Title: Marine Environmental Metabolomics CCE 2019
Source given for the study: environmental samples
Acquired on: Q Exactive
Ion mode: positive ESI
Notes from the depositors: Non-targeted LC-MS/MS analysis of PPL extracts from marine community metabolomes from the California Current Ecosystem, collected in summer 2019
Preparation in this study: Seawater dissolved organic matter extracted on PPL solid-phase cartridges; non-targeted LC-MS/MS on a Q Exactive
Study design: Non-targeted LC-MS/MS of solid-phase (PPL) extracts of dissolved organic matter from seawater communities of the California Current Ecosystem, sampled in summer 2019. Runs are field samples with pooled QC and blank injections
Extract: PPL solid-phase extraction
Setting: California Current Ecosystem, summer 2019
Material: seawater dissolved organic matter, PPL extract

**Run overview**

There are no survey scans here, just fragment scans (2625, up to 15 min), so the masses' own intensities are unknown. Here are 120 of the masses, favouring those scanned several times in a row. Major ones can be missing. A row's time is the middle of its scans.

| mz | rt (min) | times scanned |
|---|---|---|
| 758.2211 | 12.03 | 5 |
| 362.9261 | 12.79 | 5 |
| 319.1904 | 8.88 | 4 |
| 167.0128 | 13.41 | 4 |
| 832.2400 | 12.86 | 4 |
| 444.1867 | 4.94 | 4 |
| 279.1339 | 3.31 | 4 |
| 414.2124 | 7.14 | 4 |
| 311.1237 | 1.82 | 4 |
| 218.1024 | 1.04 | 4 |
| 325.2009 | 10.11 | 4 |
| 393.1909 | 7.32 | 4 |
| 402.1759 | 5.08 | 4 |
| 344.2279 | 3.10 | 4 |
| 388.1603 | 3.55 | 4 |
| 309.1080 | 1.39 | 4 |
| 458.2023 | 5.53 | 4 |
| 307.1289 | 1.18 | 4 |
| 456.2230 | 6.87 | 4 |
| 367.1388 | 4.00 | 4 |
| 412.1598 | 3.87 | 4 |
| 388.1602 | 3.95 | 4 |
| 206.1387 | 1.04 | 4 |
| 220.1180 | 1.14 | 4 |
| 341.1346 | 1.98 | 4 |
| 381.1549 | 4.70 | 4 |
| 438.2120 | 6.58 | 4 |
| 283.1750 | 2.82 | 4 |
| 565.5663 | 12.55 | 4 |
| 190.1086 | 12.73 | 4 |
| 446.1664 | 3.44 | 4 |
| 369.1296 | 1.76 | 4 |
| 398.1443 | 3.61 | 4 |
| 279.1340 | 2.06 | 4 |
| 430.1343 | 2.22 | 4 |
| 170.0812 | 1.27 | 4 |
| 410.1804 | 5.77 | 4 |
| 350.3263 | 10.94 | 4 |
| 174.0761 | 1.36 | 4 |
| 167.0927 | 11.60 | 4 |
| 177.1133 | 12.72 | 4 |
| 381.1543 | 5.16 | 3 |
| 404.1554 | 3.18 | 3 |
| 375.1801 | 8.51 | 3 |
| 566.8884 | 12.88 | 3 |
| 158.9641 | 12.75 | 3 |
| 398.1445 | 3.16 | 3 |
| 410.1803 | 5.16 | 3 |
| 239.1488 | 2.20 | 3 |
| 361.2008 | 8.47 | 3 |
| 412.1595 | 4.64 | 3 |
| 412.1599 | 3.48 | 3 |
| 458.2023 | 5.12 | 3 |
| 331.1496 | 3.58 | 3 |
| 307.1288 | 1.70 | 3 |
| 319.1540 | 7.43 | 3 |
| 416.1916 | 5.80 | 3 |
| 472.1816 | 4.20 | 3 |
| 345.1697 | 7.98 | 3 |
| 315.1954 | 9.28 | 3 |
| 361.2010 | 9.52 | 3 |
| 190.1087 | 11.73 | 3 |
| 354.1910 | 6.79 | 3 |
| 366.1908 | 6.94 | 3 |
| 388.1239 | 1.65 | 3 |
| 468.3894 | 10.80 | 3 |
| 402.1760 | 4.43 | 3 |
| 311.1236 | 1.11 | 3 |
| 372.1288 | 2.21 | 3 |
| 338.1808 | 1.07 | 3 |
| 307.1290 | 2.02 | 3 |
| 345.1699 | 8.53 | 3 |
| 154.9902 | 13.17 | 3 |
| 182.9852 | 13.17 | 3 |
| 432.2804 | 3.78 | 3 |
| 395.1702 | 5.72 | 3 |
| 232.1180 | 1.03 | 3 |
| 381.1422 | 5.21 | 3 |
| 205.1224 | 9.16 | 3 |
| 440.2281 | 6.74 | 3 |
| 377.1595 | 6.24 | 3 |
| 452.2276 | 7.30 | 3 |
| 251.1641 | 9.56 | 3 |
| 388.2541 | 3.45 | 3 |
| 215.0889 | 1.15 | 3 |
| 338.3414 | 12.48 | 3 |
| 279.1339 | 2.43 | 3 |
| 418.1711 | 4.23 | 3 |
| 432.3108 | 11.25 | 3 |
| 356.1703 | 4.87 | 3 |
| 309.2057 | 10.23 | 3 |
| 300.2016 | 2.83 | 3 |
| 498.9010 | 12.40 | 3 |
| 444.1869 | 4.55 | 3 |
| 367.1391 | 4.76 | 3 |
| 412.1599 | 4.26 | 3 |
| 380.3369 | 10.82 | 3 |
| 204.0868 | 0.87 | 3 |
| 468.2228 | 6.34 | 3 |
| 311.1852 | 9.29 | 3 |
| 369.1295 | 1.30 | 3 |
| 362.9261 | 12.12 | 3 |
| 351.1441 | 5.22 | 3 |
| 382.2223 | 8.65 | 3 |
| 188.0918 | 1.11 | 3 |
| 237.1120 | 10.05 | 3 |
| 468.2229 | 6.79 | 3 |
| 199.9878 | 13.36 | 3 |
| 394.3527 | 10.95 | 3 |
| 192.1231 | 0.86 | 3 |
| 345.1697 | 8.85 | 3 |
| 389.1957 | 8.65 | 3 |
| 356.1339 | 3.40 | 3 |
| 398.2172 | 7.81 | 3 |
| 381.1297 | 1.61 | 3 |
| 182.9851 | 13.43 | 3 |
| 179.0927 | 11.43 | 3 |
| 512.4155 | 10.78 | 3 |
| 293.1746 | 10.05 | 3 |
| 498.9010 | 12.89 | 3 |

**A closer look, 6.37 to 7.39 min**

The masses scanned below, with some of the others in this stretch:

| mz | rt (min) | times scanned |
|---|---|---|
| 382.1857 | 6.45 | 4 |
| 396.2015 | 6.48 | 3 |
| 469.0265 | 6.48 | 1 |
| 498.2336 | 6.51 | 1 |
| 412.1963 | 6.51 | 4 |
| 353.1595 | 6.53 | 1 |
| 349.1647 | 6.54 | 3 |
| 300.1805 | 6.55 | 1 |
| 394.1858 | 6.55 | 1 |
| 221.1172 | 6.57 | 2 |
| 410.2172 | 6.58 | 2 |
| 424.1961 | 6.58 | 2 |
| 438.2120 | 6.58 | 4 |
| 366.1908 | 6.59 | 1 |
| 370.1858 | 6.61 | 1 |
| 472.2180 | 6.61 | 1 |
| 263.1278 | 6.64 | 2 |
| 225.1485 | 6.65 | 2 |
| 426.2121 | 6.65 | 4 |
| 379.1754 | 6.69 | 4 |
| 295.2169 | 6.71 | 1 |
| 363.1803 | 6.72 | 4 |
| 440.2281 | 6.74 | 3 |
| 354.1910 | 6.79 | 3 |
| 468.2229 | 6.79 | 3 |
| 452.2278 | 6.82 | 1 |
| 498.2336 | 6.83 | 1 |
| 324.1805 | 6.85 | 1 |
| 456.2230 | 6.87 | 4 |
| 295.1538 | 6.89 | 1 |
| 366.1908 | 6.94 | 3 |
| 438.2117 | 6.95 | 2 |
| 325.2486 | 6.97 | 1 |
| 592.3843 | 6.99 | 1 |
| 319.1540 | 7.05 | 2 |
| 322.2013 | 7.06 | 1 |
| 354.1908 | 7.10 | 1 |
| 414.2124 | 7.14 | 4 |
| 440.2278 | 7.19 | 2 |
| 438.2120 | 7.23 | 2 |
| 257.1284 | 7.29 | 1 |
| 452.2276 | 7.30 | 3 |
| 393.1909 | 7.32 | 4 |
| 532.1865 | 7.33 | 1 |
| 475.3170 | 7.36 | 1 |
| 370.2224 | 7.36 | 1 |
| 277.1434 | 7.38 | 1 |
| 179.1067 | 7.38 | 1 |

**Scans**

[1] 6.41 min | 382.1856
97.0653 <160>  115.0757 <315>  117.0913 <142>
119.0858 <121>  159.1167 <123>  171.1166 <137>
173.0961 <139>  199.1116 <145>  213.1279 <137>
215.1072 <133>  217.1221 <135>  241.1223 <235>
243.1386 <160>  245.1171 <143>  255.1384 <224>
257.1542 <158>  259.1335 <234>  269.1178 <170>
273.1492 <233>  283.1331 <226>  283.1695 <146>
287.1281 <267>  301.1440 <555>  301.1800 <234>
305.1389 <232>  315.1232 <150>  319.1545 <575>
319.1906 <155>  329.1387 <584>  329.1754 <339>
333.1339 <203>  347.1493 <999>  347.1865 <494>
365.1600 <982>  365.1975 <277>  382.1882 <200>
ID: Likely formula C19H24O7 ([M+NH4]+, ion C19H28NO7+). (p = 0.94).
Peaks:
m/z 382.1882 C19H28NO7+ (precursor)
m/z 365.1600 C19H25O7+ loss of NH3
m/z 347.1493 C19H23O6+ loss of H2O + NH3
m/z 333.1339 C18H21O6+
m/z 329.1387 C19H21O5+ loss of 2 H2O + NH3
m/z 319.1545 C18H23O5+ loss of CH5NO2
m/z 315.1232 C18H19O5+
m/z 305.1389 C17H21O5+ loss of C2H7NO2
m/z 301.1440 C18H21O4+
m/z 287.1281 C17H19O4+
m/z 283.1331 C18H19O3+
m/z 273.1492 C17H21O3+ loss of C2H7NO4
m/z 269.1178 C17H17O3+
m/z 259.1335 C16H19O3+ loss of C3H9NO4
m/z 257.1542 C17H21O2+ loss of C2H7NO5
m/z 255.1384 C17H19O2+
m/z 245.1171 C15H17O3+ loss of C4H11NO4
m/z 243.1386 C16H19O2+ loss of C3H9NO5
m/z 241.1223 C16H17O2+
m/z 217.1221 C14H17O2+ loss of C5H11NO5
m/z 215.1072 C14H15O2+ loss of C5H13NO5
m/z 213.1279 C15H17O+ loss of C4H11NO6
m/z 199.1116 C14H15O+ loss of C5H13NO6
m/z 171.1166 C13H15+
m/z 159.1167 C12H15+
m/z 119.0858 C9H11+
m/z 117.0913 C6H13O2+
m/z 115.0757 C6H11O2+
m/z 97.0653 C6H9O+

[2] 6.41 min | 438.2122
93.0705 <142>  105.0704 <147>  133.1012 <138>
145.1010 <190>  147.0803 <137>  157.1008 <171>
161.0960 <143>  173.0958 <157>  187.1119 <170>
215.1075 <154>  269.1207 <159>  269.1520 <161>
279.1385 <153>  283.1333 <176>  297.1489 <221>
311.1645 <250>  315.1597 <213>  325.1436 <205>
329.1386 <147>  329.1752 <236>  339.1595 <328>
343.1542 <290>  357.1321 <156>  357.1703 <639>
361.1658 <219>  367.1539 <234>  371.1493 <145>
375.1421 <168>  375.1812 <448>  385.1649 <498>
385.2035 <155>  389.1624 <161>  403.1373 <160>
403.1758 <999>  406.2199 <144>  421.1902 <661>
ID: Likely formula C22H28O8 ([M+NH4]+, ion C22H32NO8+). (p = 0.94).
Peaks:
m/z 403.1758 C22H27O7+ loss of H2O + NH3
m/z 385.1649 C22H25O6+ loss of 2 H2O + NH3
m/z 375.1812 C21H27O6+ loss of CH5NO2
m/z 371.1493 C21H23O6+
m/z 361.1658 C20H25O6+ loss of C2H7NO2
m/z 357.1703 C21H25O5+
m/z 343.1542 C20H23O5+
m/z 339.1595 C21H23O4+
m/z 329.1752 C20H25O4+ loss of C2H7NO4
m/z 329.1386 C19H21O5+
m/z 325.1436 C20H21O4+
m/z 315.1597 C19H23O4+ loss of C3H9NO4
m/z 311.1645 C20H23O3+
m/z 297.1489 C19H21O3+
m/z 279.1385 C19H19O2+
m/z 215.1075 C14H15O2+
m/z 187.1119 C13H15O+
m/z 161.0960 C11H13O+
m/z 157.1008 C12H13+
m/z 147.0803 C10H11O+
m/z 133.1012 C10H13+
m/z 105.0704 C8H9+
m/z 93.0705 C7H9+

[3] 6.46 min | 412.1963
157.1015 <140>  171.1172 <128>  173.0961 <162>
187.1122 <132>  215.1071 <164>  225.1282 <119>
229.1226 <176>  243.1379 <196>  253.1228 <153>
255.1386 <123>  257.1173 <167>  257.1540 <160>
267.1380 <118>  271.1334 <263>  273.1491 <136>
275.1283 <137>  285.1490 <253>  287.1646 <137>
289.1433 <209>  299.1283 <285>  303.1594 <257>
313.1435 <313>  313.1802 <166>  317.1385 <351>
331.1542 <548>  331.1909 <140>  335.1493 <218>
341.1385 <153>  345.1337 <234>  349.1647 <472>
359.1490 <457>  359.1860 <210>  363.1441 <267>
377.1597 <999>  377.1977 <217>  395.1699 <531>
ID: Likely formula C20H26O8 ([M+NH4]+, ion C20H30NO8+). (p = 0.97).
Peaks:
m/z 377.1597 C20H25O7+ loss of H2O + NH3
m/z 363.1441 C19H23O7+
m/z 359.1490 C20H23O6+ loss of 2 H2O + NH3
m/z 349.1647 C19H25O6+ loss of CH5NO2
m/z 345.1337 C19H21O6+
m/z 341.1385 C20H21O5+
m/z 335.1493 C18H23O6+ loss of C2H7NO2
m/z 331.1542 C19H23O5+
m/z 317.1385 C18H21O5+
m/z 313.1435 C19H21O4+
m/z 303.1594 C18H23O4+ loss of C2H7NO4
m/z 299.1283 C18H19O4+
m/z 287.1646 C18H23O3+ loss of C2H7NO5
m/z 285.1490 C18H21O3+
m/z 275.1283 C16H19O4+ loss of C4H11NO4
m/z 273.1491 C17H21O3+ loss of C3H9NO5
m/z 271.1334 C17H19O3+
m/z 267.1380 C18H19O2+
m/z 257.1540 C17H21O2+ loss of C3H9NO6
m/z 255.1386 C17H19O2+
m/z 253.1228 C17H17O2+
m/z 243.1379 C16H19O2+ loss of C4H11NO6
m/z 229.1226 C15H17O2+ loss of C5H13NO6
m/z 225.1282 C16H17O+
m/z 215.1071 C14H15O2+ loss of C6H15NO6
m/z 187.1122 C13H15O+
m/z 171.1172 C13H15+
m/z 157.1015 C12H13+

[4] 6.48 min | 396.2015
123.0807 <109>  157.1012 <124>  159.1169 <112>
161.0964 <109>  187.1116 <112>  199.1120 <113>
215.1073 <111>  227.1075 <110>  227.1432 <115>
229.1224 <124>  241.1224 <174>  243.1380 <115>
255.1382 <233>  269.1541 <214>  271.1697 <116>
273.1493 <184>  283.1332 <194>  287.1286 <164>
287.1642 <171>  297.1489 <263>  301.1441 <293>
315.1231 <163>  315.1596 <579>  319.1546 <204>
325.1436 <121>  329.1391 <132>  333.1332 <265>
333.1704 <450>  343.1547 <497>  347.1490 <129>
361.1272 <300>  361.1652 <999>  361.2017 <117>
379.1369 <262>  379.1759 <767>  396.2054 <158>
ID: Likely formula C20H26O7 ([M+NH4]+, ion C20H30NO7+). (p = 0.98).
Peaks:
m/z 396.2054 C20H30NO7+ (precursor)
m/z 379.1759 C20H27O7+ loss of NH3
m/z 361.1652 C20H25O6+ loss of H2O + NH3
m/z 347.1490 C19H23O6+
m/z 343.1547 C20H23O5+ loss of 2 H2O + NH3
m/z 333.1704 C19H25O5+ loss of CH5NO2
m/z 329.1391 C19H21O5+
m/z 325.1436 C20H21O4+
m/z 319.1546 C18H23O5+ loss of C2H7NO2
m/z 315.1596 C19H23O4+
m/z 315.1231 C18H19O5+
m/z 301.1441 C18H21O4+
m/z 297.1489 C19H21O3+
m/z 287.1642 C18H23O3+ loss of C2H7NO4
m/z 287.1286 C17H19O4+
m/z 283.1332 C18H19O3+
m/z 273.1493 C17H21O3+ loss of C3H9NO4
m/z 271.1697 C18H23O2+ loss of C2H7NO5
m/z 269.1541 C18H21O2+
m/z 255.1382 C17H19O2+
m/z 243.1380 C16H19O2+ loss of C4H11NO5
m/z 229.1224 C15H17O2+ loss of C5H13NO5
m/z 227.1432 C16H19O+ loss of C4H11NO6
m/z 215.1073 C14H15O2+ loss of C6H15NO5
m/z 199.1120 C14H15O+ loss of C6H15NO6
m/z 187.1116 C13H15O+
m/z 161.0964 C11H13O+
m/z 159.1169 C12H15+
m/z 157.1012 C12H13+
m/z 123.0807 C8H11O+

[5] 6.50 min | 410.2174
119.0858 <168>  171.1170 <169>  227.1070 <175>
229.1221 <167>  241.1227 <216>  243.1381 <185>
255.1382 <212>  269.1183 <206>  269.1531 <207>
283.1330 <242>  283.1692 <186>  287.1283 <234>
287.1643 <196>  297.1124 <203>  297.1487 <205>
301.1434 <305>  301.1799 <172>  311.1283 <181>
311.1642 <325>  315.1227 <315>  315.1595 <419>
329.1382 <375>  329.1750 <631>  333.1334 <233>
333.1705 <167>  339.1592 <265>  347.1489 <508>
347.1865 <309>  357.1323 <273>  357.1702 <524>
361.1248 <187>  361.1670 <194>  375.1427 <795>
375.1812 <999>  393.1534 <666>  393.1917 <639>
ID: Likely formula C21H28O7 ([M+NH4]+, ion C21H32NO7+). (p = 0.97).
Peaks:
m/z 393.1917 C21H29O7+ loss of NH3
m/z 375.1812 C21H27O6+ loss of H2O + NH3
m/z 361.1670 C20H25O6+
m/z 357.1702 C21H25O5+ loss of 2 H2O + NH3
m/z 347.1865 C20H27O5+ loss of CH5NO2
m/z 339.1592 C21H23O4+
m/z 333.1705 C19H25O5+ loss of C2H7NO2
m/z 333.1334 C18H21O6+
m/z 329.1750 C20H25O4+
m/z 315.1595 C19H23O4+
m/z 315.1227 C18H19O5+
m/z 311.1642 C20H23O3+
m/z 311.1283 C19H19O4+
m/z 301.1799 C19H25O3+ loss of C2H7NO4
m/z 301.1434 C18H21O4+
m/z 297.1487 C19H21O3+
m/z 297.1124 C18H17O4+
m/z 287.1643 C18H23O3+ loss of C3H9NO4
m/z 283.1330 C18H19O3+
m/z 243.1381 C16H19O2+ loss of C5H13NO5
m/z 229.1221 C15H17O2+ loss of C6H15NO5
m/z 171.1170 C13H15+
m/z 119.0858 C9H11+

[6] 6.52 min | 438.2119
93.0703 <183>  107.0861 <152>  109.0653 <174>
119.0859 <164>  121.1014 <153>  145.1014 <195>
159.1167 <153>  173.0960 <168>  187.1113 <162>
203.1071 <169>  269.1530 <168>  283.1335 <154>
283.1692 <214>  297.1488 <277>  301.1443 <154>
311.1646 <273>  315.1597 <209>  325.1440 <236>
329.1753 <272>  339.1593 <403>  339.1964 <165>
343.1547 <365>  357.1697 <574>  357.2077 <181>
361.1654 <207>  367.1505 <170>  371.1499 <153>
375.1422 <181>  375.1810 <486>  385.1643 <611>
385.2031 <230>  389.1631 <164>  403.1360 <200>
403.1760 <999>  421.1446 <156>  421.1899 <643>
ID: Likely formula C22H28O8 ([M+NH4]+, ion C22H32NO8+). (p = 0.97).
Peaks:
m/z 403.1760 C22H27O7+ loss of H2O + NH3
m/z 375.1810 C21H27O6+ loss of CH5NO2
m/z 371.1499 C21H23O6+
m/z 361.1654 C20H25O6+ loss of C2H7NO2
m/z 357.1697 C21H25O5+
m/z 343.1547 C20H23O5+
m/z 339.1593 C21H23O4+
m/z 329.1753 C20H25O4+ loss of C2H7NO4
m/z 325.1440 C20H21O4+
m/z 315.1597 C19H23O4+ loss of C3H9NO4
m/z 311.1646 C20H23O3+
m/z 301.1443 C18H21O4+ loss of C4H11NO4
m/z 297.1488 C19H21O3+
m/z 203.1071 C13H15O2+
m/z 159.1167 C12H15+
m/z 121.1014 C9H13+
m/z 119.0859 C9H11+
m/z 109.0653 C7H9O+
m/z 107.0861 C8H11+
m/z 93.0703 C7H9+

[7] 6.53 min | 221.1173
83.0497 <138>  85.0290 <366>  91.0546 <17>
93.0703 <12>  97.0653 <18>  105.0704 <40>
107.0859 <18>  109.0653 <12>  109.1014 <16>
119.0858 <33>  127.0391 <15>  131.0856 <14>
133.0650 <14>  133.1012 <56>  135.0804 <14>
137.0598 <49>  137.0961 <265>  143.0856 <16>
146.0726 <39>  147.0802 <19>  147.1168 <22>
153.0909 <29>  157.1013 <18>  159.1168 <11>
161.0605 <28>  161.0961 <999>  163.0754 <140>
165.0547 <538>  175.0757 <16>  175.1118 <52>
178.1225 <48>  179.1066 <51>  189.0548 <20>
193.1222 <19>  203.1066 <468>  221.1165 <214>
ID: Composition C13H17O3+; not identified further. (p = 1.00).
Peaks:
m/z 221.1165 C13H17O3+ (precursor)
m/z 203.1066 C13H15O2+ loss of H2O
m/z 179.1066 C11H15O2+ loss of C2H2O
m/z 175.1118 C12H15O+ loss of CH2O2
m/z 165.0547 C9H9O3+ loss of C4H8
m/z 163.0754 C10H11O2+ loss of C3H6O
m/z 161.0961 C11H13O+ loss of C2H4O2
m/z 137.0961 C9H13O+ loss of C4H4O2
m/z 137.0598 C8H9O2+ loss of C5H8O
m/z 133.1012 C10H13+ loss of C3H4O3
m/z 105.0704 C8H9+ loss of C5H8O3
m/z 85.0290 C4H5O2+ loss of C9H12O
m/z 83.0497 C5H7O+ loss of C8H10O2

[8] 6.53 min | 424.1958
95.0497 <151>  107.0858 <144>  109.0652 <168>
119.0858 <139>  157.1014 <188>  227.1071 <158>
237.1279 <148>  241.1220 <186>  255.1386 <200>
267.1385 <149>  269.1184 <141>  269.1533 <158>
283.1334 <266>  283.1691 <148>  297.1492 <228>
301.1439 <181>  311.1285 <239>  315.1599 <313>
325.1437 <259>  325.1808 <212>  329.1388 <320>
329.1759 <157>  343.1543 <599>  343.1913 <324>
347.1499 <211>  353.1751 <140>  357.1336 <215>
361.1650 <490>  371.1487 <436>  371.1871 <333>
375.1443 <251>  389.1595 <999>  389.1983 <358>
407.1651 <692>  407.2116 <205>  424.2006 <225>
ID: Likely formula C21H26O8 ([M+NH4]+, ion C21H30NO8+). (p = 0.95).
Peaks:
m/z 424.2006 C21H30NO8+ (precursor)
m/z 389.1595 C21H25O7+ loss of H2O + NH3
m/z 375.1443 C20H23O7+
m/z 361.1650 C20H25O6+ loss of CH5NO2
m/z 357.1336 C20H21O6+
m/z 347.1499 C19H23O6+ loss of C2H7NO2
m/z 343.1543 C20H23O5+
m/z 329.1759 C20H25O4+ loss of CH5NO4
m/z 329.1388 C19H21O5+
m/z 325.1437 C20H21O4+
m/z 315.1599 C19H23O4+ loss of C2H7NO4
m/z 311.1285 C19H19O4+
m/z 301.1439 C18H21O4+ loss of C3H9NO4
m/z 297.1492 C19H21O3+
m/z 283.1334 C18H19O3+
m/z 267.1385 C18H19O2+
m/z 255.1386 C17H19O2+ loss of C4H11NO6
m/z 227.1071 C15H15O2+ loss of C6H15NO6
m/z 157.1014 C12H13+
m/z 119.0858 C9H11+
m/z 109.0652 C7H9O+
m/z 107.0858 C8H11+
m/z 95.0497 C6H7O+

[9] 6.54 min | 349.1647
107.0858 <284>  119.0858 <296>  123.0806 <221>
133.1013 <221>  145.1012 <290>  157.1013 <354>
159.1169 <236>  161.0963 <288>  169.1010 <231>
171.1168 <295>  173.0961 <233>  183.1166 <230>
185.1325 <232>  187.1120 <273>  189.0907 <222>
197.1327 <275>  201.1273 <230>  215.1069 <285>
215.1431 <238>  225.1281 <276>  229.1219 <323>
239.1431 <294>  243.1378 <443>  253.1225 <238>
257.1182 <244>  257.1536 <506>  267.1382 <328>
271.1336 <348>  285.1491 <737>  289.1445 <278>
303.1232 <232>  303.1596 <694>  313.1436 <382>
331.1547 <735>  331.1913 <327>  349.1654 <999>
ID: Composition C19H25O6+; not identified further. (p = 1.00).
Peaks:
m/z 349.1654 C19H25O6+ (precursor)
m/z 331.1547 C19H23O5+ loss of H2O
m/z 313.1436 C19H21O4+ loss of 2 H2O
m/z 303.1596 C18H23O4+ loss of CH2O2
m/z 303.1232 C17H19O5+ loss of C2H6O
m/z 289.1445 C17H21O4+ loss of C2H4O2
m/z 285.1491 C18H21O3+ loss of CH2O2 + H2O
m/z 271.1336 C17H19O3+ loss of C2H6O3
m/z 267.1382 C18H19O2+
m/z 257.1536 C17H21O2+ loss of C2H4O4
m/z 257.1182 C16H17O3+ loss of C3H8O3
m/z 253.1225 C17H17O2+
m/z 243.1378 C16H19O2+ loss of C3H6O4
m/z 239.1431 C17H19O+ loss of C2H6O5
m/z 225.1281 C16H17O+ loss of C3H8O5
m/z 215.1431 C15H19O+ loss of C4H6O5
m/z 215.1069 C14H15O2+ loss of C5H10O4
m/z 201.1273 C14H17O+ loss of C5H8O5
m/z 197.1327 C15H17+ loss of C4H8O6
m/z 189.0907 C12H13O2+ loss of C7H12O4
m/z 187.1120 C13H15O+ loss of C6H10O5
m/z 185.1325 C14H17+ loss of C5H8O6
m/z 183.1166 C14H15+ loss of C5H10O6
m/z 171.1168 C13H15+ loss of C6H10O6
m/z 169.1010 C13H13+ loss of C6H12O6
m/z 161.0963 C11H13O+ loss of C8H12O5
m/z 159.1169 C12H15+ loss of C7H10O6
m/z 157.1013 C12H13+ loss of C7H12O6
m/z 133.1013 C10H13+
m/z 123.0806 C8H11O+
m/z 119.0858 C9H11+
m/z 107.0858 C8H11+

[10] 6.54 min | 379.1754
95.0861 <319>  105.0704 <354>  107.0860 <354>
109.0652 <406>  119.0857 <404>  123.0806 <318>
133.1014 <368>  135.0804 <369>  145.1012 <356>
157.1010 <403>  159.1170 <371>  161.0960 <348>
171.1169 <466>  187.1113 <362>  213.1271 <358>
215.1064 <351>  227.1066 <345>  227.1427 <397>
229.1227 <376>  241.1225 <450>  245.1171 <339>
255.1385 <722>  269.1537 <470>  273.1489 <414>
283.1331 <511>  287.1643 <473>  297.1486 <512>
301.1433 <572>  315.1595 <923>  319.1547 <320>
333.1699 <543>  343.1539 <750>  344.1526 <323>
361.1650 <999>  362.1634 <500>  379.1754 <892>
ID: Likely formula C20H26O7 ([M+H]+, ion C20H27O7+). (p = 0.92).
Peaks:
m/z 379.1754 C20H27O7+ (precursor)
m/z 361.1650 C20H25O6+ loss of H2O
m/z 333.1699 C19H25O5+ loss of CH2O2
m/z 319.1547 C18H23O5+ loss of C2H4O2
m/z 315.1595 C19H23O4+ loss of CH2O2 + H2O
m/z 297.1486 C19H21O3+
m/z 287.1643 C18H23O3+ loss of C2H4O4
m/z 283.1331 C18H19O3+
m/z 273.1489 C17H21O3+ loss of C3H6O4
m/z 269.1537 C18H21O2+ loss of C2H6O5
m/z 255.1385 C17H19O2+ loss of C3H8O5
m/z 245.1171 C15H17O3+ loss of C5H10O4
m/z 241.1225 C16H17O2+ loss of C4H10O5
m/z 229.1227 C15H17O2+ loss of C5H10O5
m/z 227.1066 C15H15O2+ loss of C5H12O5
m/z 171.1169 C13H15+
m/z 161.0960 C11H13O+
m/z 159.1170 C12H15+
m/z 157.1010 C12H13+
m/z 135.0804 C9H11O+
m/z 133.1014 C10H13+
m/z 123.0806 C8H11O+
m/z 119.0857 C9H11+
m/z 109.0652 C7H9O+
m/z 107.0860 C8H11+
m/z 105.0704 C8H9+
m/z 95.0861 C7H11+

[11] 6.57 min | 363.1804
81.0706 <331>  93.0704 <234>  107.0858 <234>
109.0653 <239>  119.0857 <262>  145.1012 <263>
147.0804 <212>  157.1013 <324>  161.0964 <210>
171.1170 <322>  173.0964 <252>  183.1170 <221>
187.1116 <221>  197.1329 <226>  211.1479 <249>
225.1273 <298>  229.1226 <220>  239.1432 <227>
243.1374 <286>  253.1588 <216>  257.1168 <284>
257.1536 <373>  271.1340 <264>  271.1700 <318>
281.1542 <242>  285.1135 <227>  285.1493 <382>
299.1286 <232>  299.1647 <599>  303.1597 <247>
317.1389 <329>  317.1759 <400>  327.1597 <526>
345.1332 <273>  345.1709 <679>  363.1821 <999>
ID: Composition C20H27O6+; not identified further. (p = 1.00).
Peaks:
m/z 363.1821 C20H27O6+ (precursor)
m/z 345.1709 C20H25O5+ loss of H2O
m/z 327.1597 C20H23O4+ loss of 2 H2O
m/z 317.1759 C19H25O4+ loss of CH2O2
m/z 317.1389 C18H21O5+ loss of C2H6O
m/z 303.1597 C18H23O4+ loss of C2H4O2
m/z 299.1647 C19H23O3+ loss of CH2O2 + H2O
m/z 299.1286 C18H19O4+
m/z 285.1493 C18H21O3+ loss of C2H6O3
m/z 285.1135 C17H17O4+
m/z 281.1542 C19H21O2+
m/z 271.1700 C18H23O2+ loss of C2H4O4
m/z 271.1340 C17H19O3+ loss of C3H8O3
m/z 257.1536 C17H21O2+ loss of C3H6O4
m/z 253.1588 C18H21O+ loss of C2H6O5
m/z 239.1432 C17H19O+ loss of C3H8O5
m/z 229.1226 C15H17O2+ loss of C5H10O4
m/z 225.1273 C16H17O+ loss of C4H10O5
m/z 211.1479 C16H19+ loss of C4H8O6
m/z 197.1329 C15H17+ loss of C5H10O6
m/z 187.1116 C13H15O+ loss of C7H12O5
m/z 183.1170 C14H15+ loss of C6H12O6
m/z 171.1170 C13H15+ loss of C7H12O6
m/z 161.0964 C11H13O+
m/z 157.1013 C12H13+
m/z 147.0804 C10H11O+
m/z 119.0857 C9H11+
m/z 109.0653 C7H9O+
m/z 107.0858 C8H11+
m/z 93.0704 C7H9+
m/z 81.0706 C6H9+

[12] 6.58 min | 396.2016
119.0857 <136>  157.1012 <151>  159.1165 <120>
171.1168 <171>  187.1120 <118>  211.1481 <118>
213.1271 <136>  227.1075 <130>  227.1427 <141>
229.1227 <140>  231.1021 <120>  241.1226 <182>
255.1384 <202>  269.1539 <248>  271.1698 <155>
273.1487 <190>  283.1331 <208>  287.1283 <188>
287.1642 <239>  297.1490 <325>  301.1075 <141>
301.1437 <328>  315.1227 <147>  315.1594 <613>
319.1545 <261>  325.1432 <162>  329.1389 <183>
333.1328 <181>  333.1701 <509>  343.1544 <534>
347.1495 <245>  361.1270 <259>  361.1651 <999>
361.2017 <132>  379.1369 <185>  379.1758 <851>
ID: Likely formula C20H26O7 ([M+NH4]+, ion C20H30NO7+). (p = 0.99).
Peaks:
m/z 379.1758 C20H27O7+ loss of NH3
m/z 361.1651 C20H25O6+ loss of H2O + NH3
m/z 347.1495 C19H23O6+
m/z 343.1544 C20H23O5+ loss of 2 H2O + NH3
m/z 333.1701 C19H25O5+ loss of CH5NO2
m/z 329.1389 C19H21O5+
m/z 319.1545 C18H23O5+ loss of C2H7NO2
m/z 315.1594 C19H23O4+
m/z 315.1227 C18H19O5+
m/z 301.1437 C18H21O4+
m/z 301.1075 C17H17O5+
m/z 297.1490 C19H21O3+
m/z 287.1642 C18H23O3+ loss of C2H7NO4
m/z 287.1283 C17H19O4+
m/z 283.1331 C18H19O3+
m/z 273.1487 C17H21O3+ loss of C3H9NO4
m/z 271.1698 C18H23O2+ loss of C2H7NO5
m/z 269.1539 C18H21O2+
m/z 255.1384 C17H19O2+
m/z 231.1021 C14H15O3+ loss of C6H15NO4
m/z 229.1227 C15H17O2+ loss of C5H13NO5
m/z 211.1481 C16H19+ loss of C4H11NO7
m/z 187.1120 C13H15O+
m/z 171.1168 C13H15+
m/z 159.1165 C12H15+
m/z 157.1012 C12H13+
m/z 119.0857 C9H11+

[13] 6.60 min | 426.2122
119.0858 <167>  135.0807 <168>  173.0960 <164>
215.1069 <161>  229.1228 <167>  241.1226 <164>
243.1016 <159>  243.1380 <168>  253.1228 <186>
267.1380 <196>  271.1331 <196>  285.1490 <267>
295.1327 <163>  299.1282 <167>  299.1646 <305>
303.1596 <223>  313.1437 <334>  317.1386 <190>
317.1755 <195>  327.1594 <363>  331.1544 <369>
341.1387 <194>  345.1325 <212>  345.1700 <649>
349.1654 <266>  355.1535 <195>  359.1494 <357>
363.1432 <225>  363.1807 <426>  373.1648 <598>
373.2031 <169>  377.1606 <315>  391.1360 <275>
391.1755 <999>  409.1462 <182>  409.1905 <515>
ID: Likely formula C21H28O8 ([M+NH4]+, ion C21H32NO8+). (p = 0.96).
Peaks:
m/z 391.1755 C21H27O7+ loss of H2O + NH3
m/z 377.1606 C20H25O7+
m/z 373.1648 C21H25O6+ loss of 2 H2O + NH3
m/z 363.1807 C20H27O6+ loss of CH5NO2
m/z 359.1494 C20H23O6+
m/z 349.1654 C19H25O6+ loss of C2H7NO2
m/z 345.1700 C20H25O5+
m/z 341.1387 C20H21O5+
m/z 331.1544 C19H23O5+
m/z 327.1594 C20H23O4+
m/z 317.1755 C19H25O4+ loss of C2H7NO4
m/z 317.1386 C18H21O5+
m/z 313.1437 C19H21O4+
m/z 303.1596 C18H23O4+ loss of C3H9NO4
m/z 299.1646 C19H23O3+
m/z 299.1282 C18H19O4+
m/z 285.1490 C18H21O3+
m/z 267.1380 C18H19O2+
m/z 243.1380 C16H19O2+ loss of C5H13NO6
m/z 229.1228 C15H17O2+ loss of C6H15NO6
m/z 215.1069 C14H15O2+
m/z 135.0807 C9H11O+
m/z 119.0858 C9H11+

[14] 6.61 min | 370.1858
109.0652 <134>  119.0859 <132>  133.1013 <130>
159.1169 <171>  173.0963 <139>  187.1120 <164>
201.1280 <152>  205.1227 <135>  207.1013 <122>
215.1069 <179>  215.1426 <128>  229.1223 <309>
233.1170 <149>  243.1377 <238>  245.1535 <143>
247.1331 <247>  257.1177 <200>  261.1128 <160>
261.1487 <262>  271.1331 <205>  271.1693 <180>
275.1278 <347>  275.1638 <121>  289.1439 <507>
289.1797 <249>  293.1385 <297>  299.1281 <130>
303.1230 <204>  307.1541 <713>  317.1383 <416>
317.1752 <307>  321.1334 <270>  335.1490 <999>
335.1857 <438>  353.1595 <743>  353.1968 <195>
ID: Likely formula C18H24O7 ([M+NH4]+, ion C18H28NO7+). (p = 0.99).
Peaks:
m/z 353.1595 C18H25O7+ loss of NH3
m/z 335.1490 C18H23O6+ loss of H2O + NH3
m/z 321.1334 C17H21O6+
m/z 307.1541 C17H23O5+ loss of CH5NO2
m/z 303.1230 C17H19O5+
m/z 299.1281 C18H19O4+
m/z 293.1385 C16H21O5+ loss of C2H7NO2
m/z 289.1439 C17H21O4+
m/z 275.1278 C16H19O4+
m/z 271.1331 C17H19O3+
m/z 261.1487 C16H21O3+ loss of C2H7NO4
m/z 261.1128 C15H17O4+
m/z 257.1177 C16H17O3+
m/z 247.1331 C15H19O3+ loss of C3H9NO4
m/z 245.1535 C16H21O2+ loss of C2H7NO5
m/z 229.1223 C15H17O2+
m/z 205.1227 C13H17O2+ loss of C5H11NO5
m/z 201.1280 C14H17O+ loss of C4H11NO6
m/z 187.1120 C13H15O+ loss of C5H13NO6
m/z 159.1169 C12H15+
m/z 133.1013 C10H13+
m/z 119.0859 C9H11+
m/z 109.0652 C7H9O+

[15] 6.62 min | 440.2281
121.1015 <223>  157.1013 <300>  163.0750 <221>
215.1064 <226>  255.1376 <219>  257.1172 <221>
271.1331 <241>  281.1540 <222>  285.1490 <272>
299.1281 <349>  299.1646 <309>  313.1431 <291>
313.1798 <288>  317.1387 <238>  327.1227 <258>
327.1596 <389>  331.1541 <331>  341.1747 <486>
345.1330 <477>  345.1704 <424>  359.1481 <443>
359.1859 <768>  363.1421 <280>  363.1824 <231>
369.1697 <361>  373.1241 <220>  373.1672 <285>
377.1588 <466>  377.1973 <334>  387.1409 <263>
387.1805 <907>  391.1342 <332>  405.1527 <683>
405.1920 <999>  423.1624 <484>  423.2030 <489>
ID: Likely formula C22H30O8 ([M+NH4]+, ion C22H34NO8+). (p = 0.96).
Peaks:
m/z 423.2030 C22H31O8+ loss of NH3
m/z 405.1920 C22H29O7+ loss of H2O + NH3
m/z 387.1805 C22H27O6+ loss of 2 H2O + NH3
m/z 377.1973 C21H29O6+ loss of CH5NO2
m/z 369.1697 C22H25O5+
m/z 363.1824 C20H27O6+ loss of C2H7NO2
m/z 359.1859 C21H27O5+
m/z 345.1704 C20H25O5+
m/z 331.1541 C19H23O5+
m/z 327.1596 C20H23O4+
m/z 327.1227 C19H19O5+
m/z 299.1646 C19H23O3+
m/z 281.1540 C19H21O2+
m/z 163.0750 C10H11O2+
m/z 157.1013 C12H13+
m/z 121.1015 C9H13+

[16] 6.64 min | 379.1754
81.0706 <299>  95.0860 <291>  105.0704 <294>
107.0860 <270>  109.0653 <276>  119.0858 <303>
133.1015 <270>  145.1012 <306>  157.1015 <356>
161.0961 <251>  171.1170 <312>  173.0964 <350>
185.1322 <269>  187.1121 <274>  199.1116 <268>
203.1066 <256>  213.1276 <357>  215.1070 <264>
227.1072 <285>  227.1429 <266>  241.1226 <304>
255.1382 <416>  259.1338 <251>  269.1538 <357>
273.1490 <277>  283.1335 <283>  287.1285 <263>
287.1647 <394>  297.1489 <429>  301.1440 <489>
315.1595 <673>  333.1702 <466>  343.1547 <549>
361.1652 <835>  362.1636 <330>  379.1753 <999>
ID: Composition C20H27O7+; not identified further. (p = 1.00).
Peaks:
m/z 379.1753 C20H27O7+ (precursor)
m/z 361.1652 C20H25O6+ loss of H2O
m/z 343.1547 C20H23O5+ loss of 2 H2O
m/z 333.1702 C19H25O5+ loss of CH2O2
m/z 315.1595 C19H23O4+ loss of CH2O2 + H2O
m/z 301.1440 C18H21O4+ loss of C2H6O3
m/z 297.1489 C19H21O3+
m/z 287.1647 C18H23O3+ loss of C2H4O4
m/z 287.1285 C17H19O4+ loss of C3H8O3
m/z 283.1335 C18H19O3+
m/z 273.1490 C17H21O3+ loss of C3H6O4
m/z 269.1538 C18H21O2+ loss of C2H6O5
m/z 259.1338 C16H19O3+ loss of C4H8O4
m/z 255.1382 C17H19O2+ loss of C3H8O5
m/z 241.1226 C16H17O2+ loss of C4H10O5
m/z 227.1429 C16H19O+ loss of C4H8O6
m/z 227.1072 C15H15O2+ loss of C5H12O5
m/z 215.1070 C14H15O2+ loss of C6H12O5
m/z 213.1276 C15H17O+ loss of C5H10O6
m/z 203.1066 C13H15O2+ loss of C7H12O5
m/z 199.1116 C14H15O+ loss of C6H12O6
m/z 187.1121 C13H15O+ loss of C7H12O6
m/z 185.1322 C14H17+ loss of C6H10O7
m/z 171.1170 C13H15+
m/z 161.0961 C11H13O+
m/z 157.1015 C12H13+
m/z 133.1015 C10H13+
m/z 119.0858 C9H11+
m/z 109.0653 C7H9O+
m/z 107.0860 C8H11+
m/z 105.0704 C8H9+
m/z 95.0860 C7H11+
m/z 81.0706 C6H9+

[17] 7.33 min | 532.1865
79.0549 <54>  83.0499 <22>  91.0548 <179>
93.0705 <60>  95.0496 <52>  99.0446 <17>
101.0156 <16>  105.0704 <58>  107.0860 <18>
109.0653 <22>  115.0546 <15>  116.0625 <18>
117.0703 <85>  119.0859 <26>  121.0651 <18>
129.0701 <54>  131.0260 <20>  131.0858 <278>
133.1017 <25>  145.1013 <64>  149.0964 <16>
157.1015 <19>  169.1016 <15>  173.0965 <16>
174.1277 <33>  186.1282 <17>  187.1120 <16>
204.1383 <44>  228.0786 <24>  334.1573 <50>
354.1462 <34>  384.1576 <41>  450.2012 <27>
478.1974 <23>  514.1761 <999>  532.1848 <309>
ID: Ion C22H24F2N9O5+; neutral C22H23F2N9O5, RDBE 15; structure open.
Peaks:
m/z 532.1848 C22H24F2N9O5+ (precursor)
m/z 514.1761 C22H22F2N9O4+ loss of H2O
m/z 131.0858 C10H11+
m/z 129.0701 C10H9+
m/z 117.0703 C9H9+
m/z 105.0704 C8H9+

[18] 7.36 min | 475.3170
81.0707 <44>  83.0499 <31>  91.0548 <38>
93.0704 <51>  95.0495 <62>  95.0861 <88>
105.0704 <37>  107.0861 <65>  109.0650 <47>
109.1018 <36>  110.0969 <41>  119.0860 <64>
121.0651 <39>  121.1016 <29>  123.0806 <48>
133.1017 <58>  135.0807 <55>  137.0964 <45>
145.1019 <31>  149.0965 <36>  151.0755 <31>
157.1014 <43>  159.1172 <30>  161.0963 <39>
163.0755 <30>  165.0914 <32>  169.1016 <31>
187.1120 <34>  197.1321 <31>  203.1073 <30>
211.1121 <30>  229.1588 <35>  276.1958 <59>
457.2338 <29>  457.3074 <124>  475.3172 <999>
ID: Composition C27H43N2O5+; not identified further. (p = 0.94).
Peaks:
m/z 475.3172 C27H43N2O5+ (precursor)
m/z 457.3074 C27H41N2O4+ loss of H2O
m/z 229.1588 C16H21O+
m/z 211.1121 C15H15O+
m/z 203.1073 C13H15O2+
m/z 187.1120 C13H15O+
m/z 169.1016 C13H13+
m/z 165.0914 C10H13O2+
m/z 163.0755 C10H11O2+
m/z 161.0963 C11H13O+
m/z 159.1172 C12H15+
m/z 157.1014 C12H13+
m/z 151.0755 C9H11O2+
m/z 149.0965 C10H13O+
m/z 137.0964 C9H13O+
m/z 135.0807 C9H11O+
m/z 133.1017 C10H13+
m/z 123.0806 C8H11O+
m/z 121.1016 C9H13+
m/z 121.0651 C8H9O+
m/z 119.0860 C9H11+
m/z 110.0969 C7H12N+
m/z 109.1018 C8H13+
m/z 109.0650 C7H9O+
m/z 107.0861 C8H11+
m/z 105.0704 C8H9+
m/z 95.0861 C7H11+
m/z 95.0495 C6H7O+
m/z 93.0704 C7H9+
m/z 91.0548 C7H7+
m/z 83.0499 C5H7O+
m/z 81.0707 C6H9+

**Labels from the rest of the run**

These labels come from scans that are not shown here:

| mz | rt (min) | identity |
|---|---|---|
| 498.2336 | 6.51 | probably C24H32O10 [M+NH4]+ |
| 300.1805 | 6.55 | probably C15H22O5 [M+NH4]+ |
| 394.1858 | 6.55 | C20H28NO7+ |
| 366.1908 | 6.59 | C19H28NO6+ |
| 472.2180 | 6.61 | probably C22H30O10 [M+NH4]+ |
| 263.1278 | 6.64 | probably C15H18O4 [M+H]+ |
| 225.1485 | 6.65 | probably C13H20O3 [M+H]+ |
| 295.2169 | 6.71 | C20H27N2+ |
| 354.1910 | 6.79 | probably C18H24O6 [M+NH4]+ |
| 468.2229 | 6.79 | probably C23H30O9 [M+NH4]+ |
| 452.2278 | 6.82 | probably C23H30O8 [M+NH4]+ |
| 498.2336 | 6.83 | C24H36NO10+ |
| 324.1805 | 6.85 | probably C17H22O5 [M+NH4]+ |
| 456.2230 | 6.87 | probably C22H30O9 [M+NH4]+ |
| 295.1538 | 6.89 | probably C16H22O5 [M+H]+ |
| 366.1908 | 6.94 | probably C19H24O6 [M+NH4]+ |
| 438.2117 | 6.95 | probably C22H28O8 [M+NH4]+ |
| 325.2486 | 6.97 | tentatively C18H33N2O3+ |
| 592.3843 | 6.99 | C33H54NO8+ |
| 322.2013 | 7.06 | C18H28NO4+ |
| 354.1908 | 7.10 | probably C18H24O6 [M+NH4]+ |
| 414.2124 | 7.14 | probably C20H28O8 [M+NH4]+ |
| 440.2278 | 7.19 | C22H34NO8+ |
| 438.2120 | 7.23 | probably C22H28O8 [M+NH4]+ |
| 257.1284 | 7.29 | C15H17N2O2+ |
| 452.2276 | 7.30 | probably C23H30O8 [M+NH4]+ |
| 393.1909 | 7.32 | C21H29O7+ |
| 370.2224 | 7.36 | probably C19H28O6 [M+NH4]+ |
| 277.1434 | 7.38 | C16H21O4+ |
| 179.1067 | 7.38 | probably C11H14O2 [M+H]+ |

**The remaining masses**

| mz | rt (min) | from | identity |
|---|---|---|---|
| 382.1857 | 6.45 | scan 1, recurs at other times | probably C19H24O7 [M+NH4]+ (perhaps background, or a peak's tail) |
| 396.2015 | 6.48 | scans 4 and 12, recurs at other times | probably C20H26O7 [M+NH4]+ (perhaps background, or a peak's tail) |
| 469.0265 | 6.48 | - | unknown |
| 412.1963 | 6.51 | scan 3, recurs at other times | probably C20H26O8 [M+NH4]+ (perhaps background, or a peak's tail) |
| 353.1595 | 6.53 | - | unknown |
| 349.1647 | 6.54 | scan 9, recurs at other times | C19H25O6+ (perhaps background, or a peak's tail) |
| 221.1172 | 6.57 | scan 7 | C13H17O3+ |
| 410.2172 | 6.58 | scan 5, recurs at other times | probably C21H28O7 [M+NH4]+ (perhaps background, or a peak's tail) |
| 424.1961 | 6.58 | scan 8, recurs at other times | probably C21H26O8 [M+NH4]+ (perhaps background, or a peak's tail) |
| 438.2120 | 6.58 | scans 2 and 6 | probably C22H28O8 [M+NH4]+ |
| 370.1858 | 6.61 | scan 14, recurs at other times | probably C18H24O7 [M+NH4]+ (perhaps background, or a peak's tail) |
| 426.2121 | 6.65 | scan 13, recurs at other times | probably C21H28O8 [M+NH4]+ (perhaps background, or a peak's tail) |
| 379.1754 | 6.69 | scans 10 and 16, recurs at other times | probably C20H26O7 [M+H]+ (perhaps background, or a peak's tail) |
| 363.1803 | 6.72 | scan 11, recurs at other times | C20H27O6+ (perhaps background, or a peak's tail) |
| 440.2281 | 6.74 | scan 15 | probably C22H30O8 [M+NH4]+ |
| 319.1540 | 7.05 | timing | probably [M+H-H2O]+ of the molecule that gives 354.1908 (C18H24O6) |
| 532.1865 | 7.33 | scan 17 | C22H24F2N9O5+ |
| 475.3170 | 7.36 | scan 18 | C27H43N2O5+ |

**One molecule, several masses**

- At 7.10 min, 2 masses probably come from one molecule, C18H24O6: 354.1908 [M+NH4]+ and 319.1540 [M+H-H2O]+.